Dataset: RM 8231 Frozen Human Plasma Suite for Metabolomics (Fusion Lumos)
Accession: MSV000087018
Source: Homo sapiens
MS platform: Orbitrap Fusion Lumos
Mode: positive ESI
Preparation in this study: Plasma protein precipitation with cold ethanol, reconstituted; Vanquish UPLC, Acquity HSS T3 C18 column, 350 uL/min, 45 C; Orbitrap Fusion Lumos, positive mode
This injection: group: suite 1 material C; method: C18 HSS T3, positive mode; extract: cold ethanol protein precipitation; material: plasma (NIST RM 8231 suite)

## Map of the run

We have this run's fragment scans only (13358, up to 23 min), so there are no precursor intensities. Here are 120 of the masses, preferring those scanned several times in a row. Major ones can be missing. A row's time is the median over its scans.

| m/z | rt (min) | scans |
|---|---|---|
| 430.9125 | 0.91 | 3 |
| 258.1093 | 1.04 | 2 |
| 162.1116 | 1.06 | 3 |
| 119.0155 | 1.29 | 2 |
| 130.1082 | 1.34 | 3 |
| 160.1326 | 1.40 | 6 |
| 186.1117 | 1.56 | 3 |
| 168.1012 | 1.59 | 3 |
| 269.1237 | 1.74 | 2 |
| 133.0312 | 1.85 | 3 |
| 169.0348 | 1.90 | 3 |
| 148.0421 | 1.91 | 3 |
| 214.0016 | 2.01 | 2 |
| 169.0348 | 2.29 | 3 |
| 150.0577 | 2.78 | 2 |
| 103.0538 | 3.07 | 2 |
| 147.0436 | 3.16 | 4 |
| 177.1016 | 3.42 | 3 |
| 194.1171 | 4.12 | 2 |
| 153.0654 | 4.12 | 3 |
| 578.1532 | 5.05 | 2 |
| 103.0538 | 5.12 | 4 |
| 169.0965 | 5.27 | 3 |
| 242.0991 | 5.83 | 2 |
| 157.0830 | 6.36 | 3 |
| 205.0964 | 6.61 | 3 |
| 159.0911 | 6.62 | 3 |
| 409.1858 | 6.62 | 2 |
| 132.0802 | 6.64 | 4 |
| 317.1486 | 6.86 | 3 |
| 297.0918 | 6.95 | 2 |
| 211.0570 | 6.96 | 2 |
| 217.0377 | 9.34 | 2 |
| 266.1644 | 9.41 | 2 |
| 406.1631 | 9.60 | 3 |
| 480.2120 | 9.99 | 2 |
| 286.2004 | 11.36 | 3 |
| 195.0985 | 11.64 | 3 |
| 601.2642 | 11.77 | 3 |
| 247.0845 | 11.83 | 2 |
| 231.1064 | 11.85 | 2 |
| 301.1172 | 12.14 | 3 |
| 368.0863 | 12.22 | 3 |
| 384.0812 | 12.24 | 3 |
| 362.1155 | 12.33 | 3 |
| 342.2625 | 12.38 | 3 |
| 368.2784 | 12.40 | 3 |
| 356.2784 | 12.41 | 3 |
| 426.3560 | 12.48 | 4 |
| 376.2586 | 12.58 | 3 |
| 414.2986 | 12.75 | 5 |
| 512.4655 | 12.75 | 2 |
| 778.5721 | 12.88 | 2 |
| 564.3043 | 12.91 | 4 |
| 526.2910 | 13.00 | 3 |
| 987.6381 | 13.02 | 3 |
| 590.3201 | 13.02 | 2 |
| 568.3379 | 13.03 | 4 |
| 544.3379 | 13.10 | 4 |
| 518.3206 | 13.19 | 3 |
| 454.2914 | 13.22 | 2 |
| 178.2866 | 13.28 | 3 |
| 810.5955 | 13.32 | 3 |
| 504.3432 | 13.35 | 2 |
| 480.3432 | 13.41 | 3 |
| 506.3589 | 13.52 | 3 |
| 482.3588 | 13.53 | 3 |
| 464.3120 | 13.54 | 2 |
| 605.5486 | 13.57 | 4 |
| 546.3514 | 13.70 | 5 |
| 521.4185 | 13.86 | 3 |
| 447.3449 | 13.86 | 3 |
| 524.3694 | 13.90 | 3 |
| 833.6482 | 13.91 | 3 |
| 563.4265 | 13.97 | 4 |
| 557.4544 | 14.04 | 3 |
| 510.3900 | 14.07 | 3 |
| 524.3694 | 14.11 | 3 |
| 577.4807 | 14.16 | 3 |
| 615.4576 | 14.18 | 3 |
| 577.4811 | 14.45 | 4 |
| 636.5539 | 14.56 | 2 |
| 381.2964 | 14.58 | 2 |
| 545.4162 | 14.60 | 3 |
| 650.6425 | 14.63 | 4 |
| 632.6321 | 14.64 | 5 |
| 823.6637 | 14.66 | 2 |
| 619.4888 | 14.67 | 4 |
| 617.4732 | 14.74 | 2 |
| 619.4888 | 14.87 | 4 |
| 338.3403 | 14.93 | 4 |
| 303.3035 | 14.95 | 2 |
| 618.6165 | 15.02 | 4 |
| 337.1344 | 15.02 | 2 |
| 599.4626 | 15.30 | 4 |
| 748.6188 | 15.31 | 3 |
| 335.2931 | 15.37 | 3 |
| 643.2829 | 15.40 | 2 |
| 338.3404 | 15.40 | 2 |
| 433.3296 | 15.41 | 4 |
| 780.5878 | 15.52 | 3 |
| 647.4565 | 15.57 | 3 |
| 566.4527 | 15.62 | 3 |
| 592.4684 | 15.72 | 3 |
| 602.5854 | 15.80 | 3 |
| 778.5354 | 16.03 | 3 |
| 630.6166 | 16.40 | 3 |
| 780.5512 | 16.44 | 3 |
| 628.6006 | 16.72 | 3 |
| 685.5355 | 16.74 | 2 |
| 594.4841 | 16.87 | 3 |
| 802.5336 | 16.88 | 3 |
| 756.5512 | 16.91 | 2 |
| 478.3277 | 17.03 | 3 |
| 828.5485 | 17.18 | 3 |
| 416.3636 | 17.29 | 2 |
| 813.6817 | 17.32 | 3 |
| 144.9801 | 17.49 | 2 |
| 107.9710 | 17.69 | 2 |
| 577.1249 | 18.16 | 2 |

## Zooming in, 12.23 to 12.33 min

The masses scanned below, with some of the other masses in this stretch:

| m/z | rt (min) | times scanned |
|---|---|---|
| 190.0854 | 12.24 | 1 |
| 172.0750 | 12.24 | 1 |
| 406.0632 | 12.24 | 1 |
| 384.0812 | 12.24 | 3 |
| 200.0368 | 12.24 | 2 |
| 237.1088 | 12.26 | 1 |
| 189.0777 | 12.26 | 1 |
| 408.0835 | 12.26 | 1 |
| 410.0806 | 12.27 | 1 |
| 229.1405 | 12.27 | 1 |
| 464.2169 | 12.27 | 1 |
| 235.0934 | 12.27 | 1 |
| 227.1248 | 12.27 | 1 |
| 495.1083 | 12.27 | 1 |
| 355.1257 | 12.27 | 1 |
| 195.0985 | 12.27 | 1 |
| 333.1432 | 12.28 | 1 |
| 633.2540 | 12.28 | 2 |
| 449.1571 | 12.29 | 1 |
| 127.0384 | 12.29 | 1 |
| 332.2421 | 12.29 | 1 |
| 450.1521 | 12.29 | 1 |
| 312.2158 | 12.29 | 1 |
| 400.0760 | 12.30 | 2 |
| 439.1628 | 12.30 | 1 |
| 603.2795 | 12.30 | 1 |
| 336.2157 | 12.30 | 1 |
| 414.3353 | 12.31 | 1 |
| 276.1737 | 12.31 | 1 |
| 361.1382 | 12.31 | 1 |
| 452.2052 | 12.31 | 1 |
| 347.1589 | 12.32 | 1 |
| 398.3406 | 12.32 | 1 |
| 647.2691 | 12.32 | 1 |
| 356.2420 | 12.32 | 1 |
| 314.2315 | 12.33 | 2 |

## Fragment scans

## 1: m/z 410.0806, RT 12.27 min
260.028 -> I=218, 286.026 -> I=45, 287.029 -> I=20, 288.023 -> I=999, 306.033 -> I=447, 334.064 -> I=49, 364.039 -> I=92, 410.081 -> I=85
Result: Best ion formula, uncertain: C19H19ClNO7+. What was isolated is the M+2 isotope of that ion.

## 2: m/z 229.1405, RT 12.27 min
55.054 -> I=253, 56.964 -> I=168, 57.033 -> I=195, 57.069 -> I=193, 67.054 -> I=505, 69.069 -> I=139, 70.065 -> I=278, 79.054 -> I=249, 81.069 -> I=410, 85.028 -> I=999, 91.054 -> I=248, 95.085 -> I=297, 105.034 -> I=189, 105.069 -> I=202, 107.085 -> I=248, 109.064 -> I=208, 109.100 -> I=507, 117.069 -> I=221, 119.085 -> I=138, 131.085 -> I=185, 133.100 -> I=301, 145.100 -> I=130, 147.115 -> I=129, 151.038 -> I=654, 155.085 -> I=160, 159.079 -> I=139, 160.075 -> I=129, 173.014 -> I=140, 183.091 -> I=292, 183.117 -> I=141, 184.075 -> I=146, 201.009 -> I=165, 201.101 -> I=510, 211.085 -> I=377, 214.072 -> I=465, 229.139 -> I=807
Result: Low-mass fragments fit 109.064 C7H9O+, 70.065 C4H8N+, 57.069 C4H9+. Often a marker: 70.065 (proline immonium); isomers are possible.

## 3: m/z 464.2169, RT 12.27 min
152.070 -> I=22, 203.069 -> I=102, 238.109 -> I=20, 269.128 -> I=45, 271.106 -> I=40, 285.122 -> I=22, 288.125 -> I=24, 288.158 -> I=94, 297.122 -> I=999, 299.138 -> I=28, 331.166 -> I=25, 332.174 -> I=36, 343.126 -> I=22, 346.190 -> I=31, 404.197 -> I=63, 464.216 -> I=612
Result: Ion C26H30N3O5+, likely [M+H]+ of C26H29N3O5; structure open.

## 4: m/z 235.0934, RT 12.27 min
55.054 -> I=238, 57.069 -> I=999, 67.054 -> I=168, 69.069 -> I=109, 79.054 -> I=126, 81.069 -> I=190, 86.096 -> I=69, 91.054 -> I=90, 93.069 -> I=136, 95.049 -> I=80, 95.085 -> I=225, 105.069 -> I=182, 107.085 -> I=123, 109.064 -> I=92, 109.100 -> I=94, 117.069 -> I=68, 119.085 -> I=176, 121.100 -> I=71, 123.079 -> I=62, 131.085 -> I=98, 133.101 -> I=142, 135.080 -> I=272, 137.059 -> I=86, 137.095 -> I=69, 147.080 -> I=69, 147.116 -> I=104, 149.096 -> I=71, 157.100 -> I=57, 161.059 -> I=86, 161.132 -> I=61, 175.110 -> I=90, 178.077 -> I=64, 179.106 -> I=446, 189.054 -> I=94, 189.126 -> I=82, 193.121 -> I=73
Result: Best ion formula, uncertain: C11H16NaO4+.

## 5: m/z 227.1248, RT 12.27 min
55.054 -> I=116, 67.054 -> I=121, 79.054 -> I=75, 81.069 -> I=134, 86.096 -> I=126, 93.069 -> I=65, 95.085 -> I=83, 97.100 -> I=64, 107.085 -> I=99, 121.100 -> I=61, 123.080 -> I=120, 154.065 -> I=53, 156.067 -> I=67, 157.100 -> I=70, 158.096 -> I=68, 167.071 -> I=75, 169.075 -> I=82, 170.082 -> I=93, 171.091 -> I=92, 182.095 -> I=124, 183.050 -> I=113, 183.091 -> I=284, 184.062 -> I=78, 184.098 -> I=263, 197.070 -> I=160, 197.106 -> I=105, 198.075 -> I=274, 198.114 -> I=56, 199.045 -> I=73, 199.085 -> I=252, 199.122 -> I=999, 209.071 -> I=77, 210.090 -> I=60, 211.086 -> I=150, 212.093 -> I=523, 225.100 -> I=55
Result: Low-mass fragments fit 97.100 C7H13+, 86.096 C5H12N+, 55.054 C4H7+.

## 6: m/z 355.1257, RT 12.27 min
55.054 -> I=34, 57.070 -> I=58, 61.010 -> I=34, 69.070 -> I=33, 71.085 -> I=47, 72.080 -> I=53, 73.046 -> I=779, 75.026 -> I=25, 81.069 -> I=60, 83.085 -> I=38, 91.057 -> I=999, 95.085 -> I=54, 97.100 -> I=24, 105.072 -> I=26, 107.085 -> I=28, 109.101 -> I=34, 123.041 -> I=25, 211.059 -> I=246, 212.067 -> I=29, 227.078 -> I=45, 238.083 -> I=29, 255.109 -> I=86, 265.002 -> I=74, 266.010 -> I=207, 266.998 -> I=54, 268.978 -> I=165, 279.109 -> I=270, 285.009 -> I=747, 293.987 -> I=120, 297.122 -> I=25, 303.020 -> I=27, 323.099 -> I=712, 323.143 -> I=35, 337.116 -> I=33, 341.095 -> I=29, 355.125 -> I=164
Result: Precursor loses CH4O to 323.099. Best ion formula, uncertain: C17H20N2NaO5+. This ion alone may not settle the call. Much of the strong signal is not assigned to this ion.

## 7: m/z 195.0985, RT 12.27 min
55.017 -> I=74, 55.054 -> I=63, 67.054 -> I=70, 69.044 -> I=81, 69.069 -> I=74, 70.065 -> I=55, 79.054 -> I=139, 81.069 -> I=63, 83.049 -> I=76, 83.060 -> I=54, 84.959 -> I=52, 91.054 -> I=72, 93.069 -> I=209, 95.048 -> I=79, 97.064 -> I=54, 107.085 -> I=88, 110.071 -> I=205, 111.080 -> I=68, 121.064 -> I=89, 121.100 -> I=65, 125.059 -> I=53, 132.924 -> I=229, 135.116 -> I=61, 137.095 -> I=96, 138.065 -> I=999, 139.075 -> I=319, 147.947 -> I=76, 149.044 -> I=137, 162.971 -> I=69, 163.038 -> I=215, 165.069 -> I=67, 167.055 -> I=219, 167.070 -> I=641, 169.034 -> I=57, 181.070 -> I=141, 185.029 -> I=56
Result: Best ion formula, uncertain: C9H16NaO3+. May be an in-source fragment.

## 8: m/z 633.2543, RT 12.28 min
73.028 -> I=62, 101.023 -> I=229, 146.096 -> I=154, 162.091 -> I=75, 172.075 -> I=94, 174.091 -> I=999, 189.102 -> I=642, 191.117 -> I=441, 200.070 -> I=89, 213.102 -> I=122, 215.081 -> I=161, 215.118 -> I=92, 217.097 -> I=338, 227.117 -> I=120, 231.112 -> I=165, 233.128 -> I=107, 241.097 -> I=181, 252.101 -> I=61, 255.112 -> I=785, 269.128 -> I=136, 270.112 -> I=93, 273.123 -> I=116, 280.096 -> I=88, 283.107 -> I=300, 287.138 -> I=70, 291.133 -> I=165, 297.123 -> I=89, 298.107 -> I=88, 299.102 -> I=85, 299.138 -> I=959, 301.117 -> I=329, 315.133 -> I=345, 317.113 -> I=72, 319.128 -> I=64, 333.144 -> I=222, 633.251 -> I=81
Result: Best ion formula, uncertain: C33H37N4O9+. This spectrum alone may not be enough to confirm it.

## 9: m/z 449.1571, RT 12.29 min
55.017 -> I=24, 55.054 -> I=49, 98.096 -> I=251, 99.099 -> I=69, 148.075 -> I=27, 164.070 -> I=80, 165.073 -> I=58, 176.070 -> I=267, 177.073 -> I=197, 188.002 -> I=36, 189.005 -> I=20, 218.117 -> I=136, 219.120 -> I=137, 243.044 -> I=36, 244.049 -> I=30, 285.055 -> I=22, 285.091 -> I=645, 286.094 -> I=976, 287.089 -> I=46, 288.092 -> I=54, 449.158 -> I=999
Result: Ion formula C23H28Cl2N3O2+; adduct and structure open. What was isolated is the M+1 isotope of that ion.

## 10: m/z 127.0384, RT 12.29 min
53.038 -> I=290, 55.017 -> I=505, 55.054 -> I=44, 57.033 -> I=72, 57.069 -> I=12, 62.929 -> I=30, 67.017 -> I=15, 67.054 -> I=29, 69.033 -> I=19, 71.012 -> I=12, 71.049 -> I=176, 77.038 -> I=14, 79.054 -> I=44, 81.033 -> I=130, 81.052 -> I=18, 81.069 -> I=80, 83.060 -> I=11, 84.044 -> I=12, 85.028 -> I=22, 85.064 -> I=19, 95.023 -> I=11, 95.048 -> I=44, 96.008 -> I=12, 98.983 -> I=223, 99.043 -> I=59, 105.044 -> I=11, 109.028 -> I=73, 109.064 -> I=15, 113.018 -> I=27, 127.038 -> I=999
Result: Ion formula C6H7O3+; adduct and structure open.

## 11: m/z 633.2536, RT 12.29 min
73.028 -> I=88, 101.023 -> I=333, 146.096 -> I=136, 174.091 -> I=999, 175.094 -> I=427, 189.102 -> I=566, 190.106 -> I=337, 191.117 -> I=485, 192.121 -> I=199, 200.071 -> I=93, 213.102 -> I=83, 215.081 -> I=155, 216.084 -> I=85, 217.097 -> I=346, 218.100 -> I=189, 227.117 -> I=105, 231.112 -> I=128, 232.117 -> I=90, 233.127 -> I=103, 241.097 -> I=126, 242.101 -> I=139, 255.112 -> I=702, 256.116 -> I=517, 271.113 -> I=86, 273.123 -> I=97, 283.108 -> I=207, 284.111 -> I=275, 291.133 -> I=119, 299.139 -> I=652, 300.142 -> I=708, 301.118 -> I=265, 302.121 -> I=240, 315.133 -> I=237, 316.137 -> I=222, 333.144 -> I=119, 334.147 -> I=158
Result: Best ion formula, uncertain: C33H37N4O9+. This spectrum alone may not be enough to confirm it.

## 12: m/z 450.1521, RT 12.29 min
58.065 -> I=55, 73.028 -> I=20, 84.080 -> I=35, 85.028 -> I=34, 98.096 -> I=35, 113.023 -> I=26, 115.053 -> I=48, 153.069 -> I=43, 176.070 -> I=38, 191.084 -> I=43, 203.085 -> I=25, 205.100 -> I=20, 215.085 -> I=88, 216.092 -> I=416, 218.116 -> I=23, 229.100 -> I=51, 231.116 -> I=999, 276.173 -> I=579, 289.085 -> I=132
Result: Low-mass fragments fit 58.065 C3H8N+. Tentative formulas, best first: C25H24NO7+ 0.09.

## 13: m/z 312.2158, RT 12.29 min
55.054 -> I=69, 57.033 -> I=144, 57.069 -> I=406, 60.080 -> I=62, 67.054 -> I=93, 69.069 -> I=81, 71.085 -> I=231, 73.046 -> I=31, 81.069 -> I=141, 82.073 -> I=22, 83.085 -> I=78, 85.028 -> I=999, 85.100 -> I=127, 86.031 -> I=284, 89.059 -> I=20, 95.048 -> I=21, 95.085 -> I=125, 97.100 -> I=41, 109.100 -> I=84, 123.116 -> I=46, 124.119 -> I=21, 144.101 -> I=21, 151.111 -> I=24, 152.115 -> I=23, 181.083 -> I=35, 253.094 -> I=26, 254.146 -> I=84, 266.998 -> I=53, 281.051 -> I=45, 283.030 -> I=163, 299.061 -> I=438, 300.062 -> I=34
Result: Lipid: CAR 10:2 (C17H29NO4, [M+H]+).

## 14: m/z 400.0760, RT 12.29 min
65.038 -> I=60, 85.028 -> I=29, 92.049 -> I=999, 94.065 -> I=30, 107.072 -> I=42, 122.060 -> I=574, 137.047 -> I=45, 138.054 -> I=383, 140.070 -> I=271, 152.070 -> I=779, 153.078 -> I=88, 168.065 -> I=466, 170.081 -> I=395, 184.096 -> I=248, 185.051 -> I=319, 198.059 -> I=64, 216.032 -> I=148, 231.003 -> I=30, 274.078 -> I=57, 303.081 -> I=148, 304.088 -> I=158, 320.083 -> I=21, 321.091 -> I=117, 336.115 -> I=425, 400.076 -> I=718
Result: Likely COc1ccnc(CS(=O)(=O)c2nc3ccc(OC(F)F)cc3[nH]2)c1OC (C16H15F2N3O5S, [M+H]+). Class: Benzimidazoles.
Structure candidates for C16H15F2N3O5S [M+H]+, most likely first:
COc1ccnc(CS(=O)(=O)c2nc3ccc(OC(F)F)cc3[nH]2)c1OC (81%)
something else (19%)

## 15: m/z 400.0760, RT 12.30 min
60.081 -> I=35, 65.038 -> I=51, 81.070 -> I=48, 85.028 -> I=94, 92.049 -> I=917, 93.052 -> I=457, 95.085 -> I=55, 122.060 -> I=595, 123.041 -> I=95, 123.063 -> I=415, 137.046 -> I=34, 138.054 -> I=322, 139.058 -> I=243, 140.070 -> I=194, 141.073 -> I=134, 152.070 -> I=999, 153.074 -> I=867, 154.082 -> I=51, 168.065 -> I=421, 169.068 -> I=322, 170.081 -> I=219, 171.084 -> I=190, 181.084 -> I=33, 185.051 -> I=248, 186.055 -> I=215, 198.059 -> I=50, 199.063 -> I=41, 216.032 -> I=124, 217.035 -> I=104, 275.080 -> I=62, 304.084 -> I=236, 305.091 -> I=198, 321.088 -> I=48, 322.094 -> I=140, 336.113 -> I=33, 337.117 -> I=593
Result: Likely COc1ccnc(CS(=O)(=O)c2nc3ccc(OC(F)F)cc3[nH]2)c1OC (C16H15F2N3O5S, [M+H]+).
Structure candidates for C16H15F2N3O5S [M+H]+, most likely first:
COc1ccnc(CS(=O)(=O)c2nc3ccc(OC(F)F)cc3[nH]2)c1OC (72%)
COc1ccnc(CS(=O)(=O)c2nc3ccccc3n2OC(F)F)c1OC (4%)
something else (24%)

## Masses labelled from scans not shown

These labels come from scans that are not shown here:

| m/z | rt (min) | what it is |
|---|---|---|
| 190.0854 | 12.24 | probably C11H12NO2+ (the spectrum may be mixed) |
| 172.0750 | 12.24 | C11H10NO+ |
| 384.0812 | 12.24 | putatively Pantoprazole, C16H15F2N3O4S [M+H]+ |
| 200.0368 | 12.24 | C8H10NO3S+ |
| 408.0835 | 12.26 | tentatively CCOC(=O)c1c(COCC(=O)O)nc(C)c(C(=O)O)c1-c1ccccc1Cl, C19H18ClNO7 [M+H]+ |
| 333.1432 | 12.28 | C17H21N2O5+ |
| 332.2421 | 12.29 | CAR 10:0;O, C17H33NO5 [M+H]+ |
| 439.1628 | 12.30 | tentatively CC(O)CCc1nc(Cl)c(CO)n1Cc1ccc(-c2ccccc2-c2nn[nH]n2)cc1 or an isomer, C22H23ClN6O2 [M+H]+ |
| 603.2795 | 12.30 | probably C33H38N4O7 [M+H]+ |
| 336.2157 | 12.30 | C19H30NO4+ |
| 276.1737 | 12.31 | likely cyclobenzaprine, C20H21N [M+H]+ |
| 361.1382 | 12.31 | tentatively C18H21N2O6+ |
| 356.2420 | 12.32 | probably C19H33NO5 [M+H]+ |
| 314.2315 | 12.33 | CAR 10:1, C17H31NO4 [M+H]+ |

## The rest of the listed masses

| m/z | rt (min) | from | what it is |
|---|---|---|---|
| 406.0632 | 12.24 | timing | probably [M+Na]+ of the molecule that gives 384.0812 (putatively Pantoprazole) |
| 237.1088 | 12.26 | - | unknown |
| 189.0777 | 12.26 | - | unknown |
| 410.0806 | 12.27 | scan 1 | perhaps an isotope peak of C19H19ClNO7+ |
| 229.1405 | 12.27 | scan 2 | unknown |
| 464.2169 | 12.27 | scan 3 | probably C26H29N3O5 [M+H]+ |
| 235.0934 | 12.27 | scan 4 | tentatively C11H16NaO4+ |
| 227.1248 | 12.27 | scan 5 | unknown |
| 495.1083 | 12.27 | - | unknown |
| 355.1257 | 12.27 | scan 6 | tentatively C17H20N2NaO5+ (the spectrum may be mixed) |
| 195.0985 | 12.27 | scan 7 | tentatively C9H16NaO3+ |
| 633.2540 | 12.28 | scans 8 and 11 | tentatively C33H37N4O9+ |
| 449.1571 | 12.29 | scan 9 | perhaps an isotope peak of C23H28Cl2N3O2+ |
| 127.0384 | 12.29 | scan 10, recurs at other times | C6H7O3+ (perhaps background, or a peak's tail) |
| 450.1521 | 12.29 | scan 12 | unknown |
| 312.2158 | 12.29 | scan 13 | CAR 10:2, C17H29NO4 [M+H]+ |
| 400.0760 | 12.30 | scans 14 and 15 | likely COc1ccnc(CS(=O)(=O)c2nc3ccc(OC(F)F)cc3[nH]2)c1OC, C16H15F2N3O5S [M+H]+ |
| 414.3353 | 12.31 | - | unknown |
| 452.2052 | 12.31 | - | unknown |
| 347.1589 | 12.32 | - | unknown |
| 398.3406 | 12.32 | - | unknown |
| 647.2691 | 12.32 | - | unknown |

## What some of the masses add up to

- At 12.24 min, 2 masses probably come from one molecule, putatively Pantoprazole (C16H15F2N3O4S): 384.0812 [M+H]+ and 406.0632 [M+Na]+.